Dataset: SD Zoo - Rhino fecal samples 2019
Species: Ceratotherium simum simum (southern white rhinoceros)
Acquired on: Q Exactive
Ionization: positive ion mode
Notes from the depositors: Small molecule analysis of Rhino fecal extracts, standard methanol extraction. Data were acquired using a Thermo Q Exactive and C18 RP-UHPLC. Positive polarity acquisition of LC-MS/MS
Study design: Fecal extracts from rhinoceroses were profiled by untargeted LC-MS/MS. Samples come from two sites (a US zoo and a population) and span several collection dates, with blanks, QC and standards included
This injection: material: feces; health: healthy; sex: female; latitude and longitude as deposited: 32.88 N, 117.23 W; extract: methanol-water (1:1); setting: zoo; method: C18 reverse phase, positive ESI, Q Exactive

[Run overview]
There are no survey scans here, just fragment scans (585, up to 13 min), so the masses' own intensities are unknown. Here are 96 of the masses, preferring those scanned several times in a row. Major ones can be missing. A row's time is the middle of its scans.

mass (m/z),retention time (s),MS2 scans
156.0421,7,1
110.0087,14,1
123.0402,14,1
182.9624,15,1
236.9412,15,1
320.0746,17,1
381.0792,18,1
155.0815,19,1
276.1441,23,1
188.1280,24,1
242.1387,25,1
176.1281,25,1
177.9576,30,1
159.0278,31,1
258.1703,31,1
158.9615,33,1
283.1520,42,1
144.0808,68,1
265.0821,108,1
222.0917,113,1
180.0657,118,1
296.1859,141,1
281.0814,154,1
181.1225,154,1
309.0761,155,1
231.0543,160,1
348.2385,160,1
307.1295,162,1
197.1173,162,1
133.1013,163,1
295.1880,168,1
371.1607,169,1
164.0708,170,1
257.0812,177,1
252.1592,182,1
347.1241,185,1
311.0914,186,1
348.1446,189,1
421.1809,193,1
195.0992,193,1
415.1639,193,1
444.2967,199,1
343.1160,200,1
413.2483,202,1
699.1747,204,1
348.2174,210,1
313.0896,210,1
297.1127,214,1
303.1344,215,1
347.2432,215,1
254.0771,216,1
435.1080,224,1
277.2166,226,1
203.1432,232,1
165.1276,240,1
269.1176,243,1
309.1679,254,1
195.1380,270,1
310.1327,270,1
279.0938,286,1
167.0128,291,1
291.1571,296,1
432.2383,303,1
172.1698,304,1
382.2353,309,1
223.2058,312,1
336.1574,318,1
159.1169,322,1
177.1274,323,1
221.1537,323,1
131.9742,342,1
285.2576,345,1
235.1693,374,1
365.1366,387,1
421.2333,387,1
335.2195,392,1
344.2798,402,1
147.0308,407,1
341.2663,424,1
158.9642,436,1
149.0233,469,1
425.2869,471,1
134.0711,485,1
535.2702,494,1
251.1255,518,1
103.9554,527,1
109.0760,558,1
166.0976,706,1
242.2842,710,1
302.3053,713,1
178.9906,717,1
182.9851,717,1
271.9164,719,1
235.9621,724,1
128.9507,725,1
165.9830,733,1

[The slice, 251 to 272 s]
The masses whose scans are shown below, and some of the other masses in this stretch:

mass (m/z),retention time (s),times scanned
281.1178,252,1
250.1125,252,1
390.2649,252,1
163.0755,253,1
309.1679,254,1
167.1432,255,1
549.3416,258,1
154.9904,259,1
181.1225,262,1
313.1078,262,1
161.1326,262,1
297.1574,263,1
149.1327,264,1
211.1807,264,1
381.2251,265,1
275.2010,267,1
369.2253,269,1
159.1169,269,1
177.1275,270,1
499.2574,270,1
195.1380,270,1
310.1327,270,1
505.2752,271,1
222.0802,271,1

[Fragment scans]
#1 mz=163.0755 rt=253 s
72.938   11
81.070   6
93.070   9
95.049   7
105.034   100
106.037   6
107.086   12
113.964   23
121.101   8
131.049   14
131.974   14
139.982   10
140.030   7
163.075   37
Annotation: C10H11O2+; most likely C10H10O2 as [M+H]+. No structure assigned.
Fragment ions:
  163.075: C10H11O2+ (precursor)
  131.049: C9H7O+ (CH4O lost)
  107.086: C8H11+ (C2O2 lost)
  105.034: C7H5O+ (C3H6O lost)
  95.049: C6H7O+ (C4H4O lost)
  93.070: C7H9+ (C3H2O2 lost)
  81.070: C6H9+ (C4H2O2 lost)
Structure candidates for C10H10O2 [M+H]+, most likely first:
  36% Benzoylacetone, CC(=O)CC(=O)c1ccccc1
  17% Allyl benzoate, C=CCOC(=O)c1ccccc1
  11% cyclopropyl benzoate, O=C(OC1CC1)c1ccccc1
  36% something else

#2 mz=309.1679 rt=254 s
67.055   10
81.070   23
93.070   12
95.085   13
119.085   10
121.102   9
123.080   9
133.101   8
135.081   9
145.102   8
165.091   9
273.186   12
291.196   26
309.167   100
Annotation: Tentative composition C15H26NaO5+. A better scan would help confirm this.
Fragment ions:
  309.167: C15H26NaO5+ (precursor)
  165.091: C10H13O2+
  145.102: C11H13+
  135.081: C9H11O+
  133.101: C10H13+
  123.080: C8H11O+ (C7H15NaO4 lost)
  121.102: C9H13+ (C6H13NaO5 lost)
  119.085: C9H11+
  95.085: C7H11+
  93.070: C7H9+
  81.070: C6H9+
  67.055: C5H7+

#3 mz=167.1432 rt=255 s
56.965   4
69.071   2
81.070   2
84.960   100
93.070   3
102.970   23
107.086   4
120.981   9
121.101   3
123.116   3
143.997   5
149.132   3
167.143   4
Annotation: The ion is C11H19O+. A better scan would help confirm this. Some main peaks are unassigned, so the spectrum may be mixed.

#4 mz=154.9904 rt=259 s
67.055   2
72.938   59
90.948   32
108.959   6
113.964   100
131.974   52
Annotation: Likely inorganic or metal-containing ion.

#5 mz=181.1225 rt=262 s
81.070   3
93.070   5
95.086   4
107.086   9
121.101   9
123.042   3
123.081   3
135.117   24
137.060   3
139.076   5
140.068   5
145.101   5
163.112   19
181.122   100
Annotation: [M+H]+ of C11H16O2, probably Dihydroactinidiolide, CC1(C)CCCC2(C)OC(=O)C=C12.
Fragment ions:
  181.122: C11H17O2+ (precursor)
  163.112: C11H15O+ (H2O lost)
  145.101: C11H13+ (2 H2O lost)
  139.076: C8H11O2+ (C3H6 lost)
  137.060: C8H9O2+ (C3H8 lost)
  135.117: C10H15+ (CH2O2 lost)
  123.081: C8H11O+ (C3H6O lost)
  121.101: C9H13+ (C2H4O2 lost)
  107.086: C8H11+ (C3H6O2 lost)
  95.086: C7H11+ (C4H6O2 lost)
  93.070: C7H9+ (C4H8O2 lost)
  81.070: C6H9+ (C5H8O2 lost)
Structure candidates for C11H16O2 [M+H]+, most likely first:
  81% Dihydroactinidiolide, CC1(C)CCCC2(C)OC(=O)C=C12
  19% something else

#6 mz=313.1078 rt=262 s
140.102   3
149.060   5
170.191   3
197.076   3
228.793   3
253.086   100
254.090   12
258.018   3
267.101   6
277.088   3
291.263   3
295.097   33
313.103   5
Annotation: C18H17O5+; most likely C18H16O5 as [M+H]+. No structure assigned.
Fragment ions:
  295.097: C18H15O4+ (H2O lost)
  267.101: C17H15O3+ (CH2O2 lost)
  253.086: C16H13O3+ (C2H4O2 lost)
  149.060: C9H9O2+ (C9H8O3 lost)
Structure candidates for C18H16O5 [M+H]+, most likely first:
  14% Cc1c(CCC(=O)O)c(=O)oc2cc3oc4c(c3cc12)CCC4 (in silico)
  3% 3-[6-(2-carboxyethyl)dibenzofuran-4-yl]propanoic acid, O=C(O)CCc1cccc2c1oc1c(CCC(=O)O)cccc12
  83% something else

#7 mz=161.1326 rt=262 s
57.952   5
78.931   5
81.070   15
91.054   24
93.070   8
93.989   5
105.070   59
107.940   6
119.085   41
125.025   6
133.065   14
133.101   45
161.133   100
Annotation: The ion is C12H17+.
Fragment ions:
  161.133: C12H17+ (precursor)
  133.101: C10H13+ (C2H4 lost)
  119.085: C9H11+ (C3H6 lost)
  105.070: C8H9+ (C4H8 lost)
  93.070: C7H9+ (C5H8 lost)
  91.054: C7H7+ (C5H10 lost)
  81.070: C6H9+ (C6H8 lost)

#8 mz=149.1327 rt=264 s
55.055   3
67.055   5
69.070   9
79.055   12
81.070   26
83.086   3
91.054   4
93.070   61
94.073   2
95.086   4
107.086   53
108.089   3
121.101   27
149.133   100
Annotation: The ion is C11H17+.
Fragment ions:
  149.133: C11H17+ (precursor)
  121.101: C9H13+ (C2H4 lost)
  107.086: C8H11+ (C3H6 lost)
  95.086: C7H11+ (C4H6 lost)
  93.070: C7H9+ (C4H8 lost)
  91.054: C7H7+ (C4H10 lost)
  83.086: C6H11+ (C5H6 lost)
  81.070: C6H9+ (C5H8 lost)
  79.055: C6H7+ (C5H10 lost)
  69.070: C5H9+ (C6H8 lost)
  67.055: C5H7+ (C6H10 lost)
  55.055: C4H7+ (C7H10 lost)

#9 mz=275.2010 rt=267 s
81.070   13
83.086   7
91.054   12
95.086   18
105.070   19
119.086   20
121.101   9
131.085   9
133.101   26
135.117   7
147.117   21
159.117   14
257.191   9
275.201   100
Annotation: The ion is C18H27O2+.
Fragment ions:
  275.201: C18H27O2+ (precursor)
  257.191: C18H25O+ (H2O lost)
  159.117: C12H15+ (C6H12O2 lost)
  147.117: C11H15+ (C7H12O2 lost)
  135.117: C10H15+ (C8H12O2 lost)
  133.101: C10H13+ (C8H14O2 lost)
  131.085: C10H11+ (C8H16O2 lost)
  121.101: C9H13+ (C9H14O2 lost)
  119.086: C9H11+ (C9H16O2 lost)
  105.070: C8H9+ (C10H18O2 lost)
  95.086: C7H11+ (C11H16O2 lost)
  91.054: C7H7+ (C11H20O2 lost)
  83.086: C6H11+ (C12H16O2 lost)
  81.070: C6H9+ (C12H18O2 lost)

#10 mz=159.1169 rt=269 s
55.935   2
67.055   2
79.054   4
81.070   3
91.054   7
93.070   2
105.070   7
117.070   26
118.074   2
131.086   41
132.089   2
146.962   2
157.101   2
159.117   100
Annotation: The ion is C12H15+.
Fragment ions:
  159.117: C12H15+ (precursor)
  131.086: C10H11+ (C2H4 lost)
  117.070: C9H9+ (C3H6 lost)
  105.070: C8H9+ (C4H6 lost)
  91.054: C7H7+ (C5H8 lost)
  81.070: C6H9+ (C6H6 lost)
  79.054: C6H7+ (C6H8 lost)
  67.055: C5H7+ (C7H8 lost)

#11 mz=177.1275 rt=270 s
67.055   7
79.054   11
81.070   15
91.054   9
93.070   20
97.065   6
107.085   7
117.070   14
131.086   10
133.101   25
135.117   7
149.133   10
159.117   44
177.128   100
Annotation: The ion is C12H17O+.
Fragment ions:
  177.128: C12H17O+ (precursor)
  159.117: C12H15+ (H2O lost)
  149.133: C11H17+ (CO lost)
  135.117: C10H15+ (C2H2O lost)
  133.101: C10H13+ (C2H4O lost)
  131.086: C10H11+ (C2H6O lost)
  117.070: C9H9+ (C3H8O lost)
  107.085: C8H11+ (C4H6O lost)
  97.065: C6H9O+ (C6H8 lost)
  93.070: C7H9+ (C5H8O lost)
  91.054: C7H7+ (C5H10O lost)
  81.070: C6H9+ (C6H8O lost)
  79.054: C6H7+ (C6H10O lost)
  67.055: C5H7+ (C7H10O lost)

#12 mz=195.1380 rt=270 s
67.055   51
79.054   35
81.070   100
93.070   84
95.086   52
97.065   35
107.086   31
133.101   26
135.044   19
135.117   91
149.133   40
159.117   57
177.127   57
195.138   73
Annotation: The ion is C12H19O2+.
Fragment ions:
  195.138: C12H19O2+ (precursor)
  177.127: C12H17O+ (H2O lost)
  159.117: C12H15+ (2 H2O lost)
  149.133: C11H17+ (CH2O2 lost)
  135.117: C10H15+ (C2H4O2 lost)
  133.101: C10H13+ (C2H6O2 lost)
  107.086: C8H11+ (C4H8O2 lost)
  97.065: C6H9O+ (C6H10O lost)
  95.086: C7H11+ (C5H8O2 lost)
  93.070: C7H9+ (C5H10O2 lost)
  81.070: C6H9+ (C6H10O2 lost)
  79.054: C6H7+ (C6H12O2 lost)
  67.055: C5H7+ (C7H12O2 lost)

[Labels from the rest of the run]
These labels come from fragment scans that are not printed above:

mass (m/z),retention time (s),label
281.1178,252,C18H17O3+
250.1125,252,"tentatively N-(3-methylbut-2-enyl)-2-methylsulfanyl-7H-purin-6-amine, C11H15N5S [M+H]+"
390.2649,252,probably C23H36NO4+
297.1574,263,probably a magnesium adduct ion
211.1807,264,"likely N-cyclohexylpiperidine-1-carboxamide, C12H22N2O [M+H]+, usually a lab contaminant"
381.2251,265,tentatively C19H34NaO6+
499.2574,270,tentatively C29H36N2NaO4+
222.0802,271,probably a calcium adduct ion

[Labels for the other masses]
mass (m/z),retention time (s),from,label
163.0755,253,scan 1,probably C10H10O2 [M+H]+
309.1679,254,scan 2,tentatively C15H26NaO5+
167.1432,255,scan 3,probably C11H19O+ (the spectrum may be mixed)
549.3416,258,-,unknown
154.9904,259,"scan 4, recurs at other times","probably an inorganic or metal-containing ion (perhaps background, or a peak's tail)"
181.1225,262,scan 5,"likely Dihydroactinidiolide, C11H16O2 [M+H]+"
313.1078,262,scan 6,probably C18H16O5 [M+H]+
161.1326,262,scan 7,C12H17+
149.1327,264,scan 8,C11H17+
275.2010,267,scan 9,C18H27O2+
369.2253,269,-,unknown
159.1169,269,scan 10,C12H15+
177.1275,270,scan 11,C12H17O+
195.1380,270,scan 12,C12H19O2+
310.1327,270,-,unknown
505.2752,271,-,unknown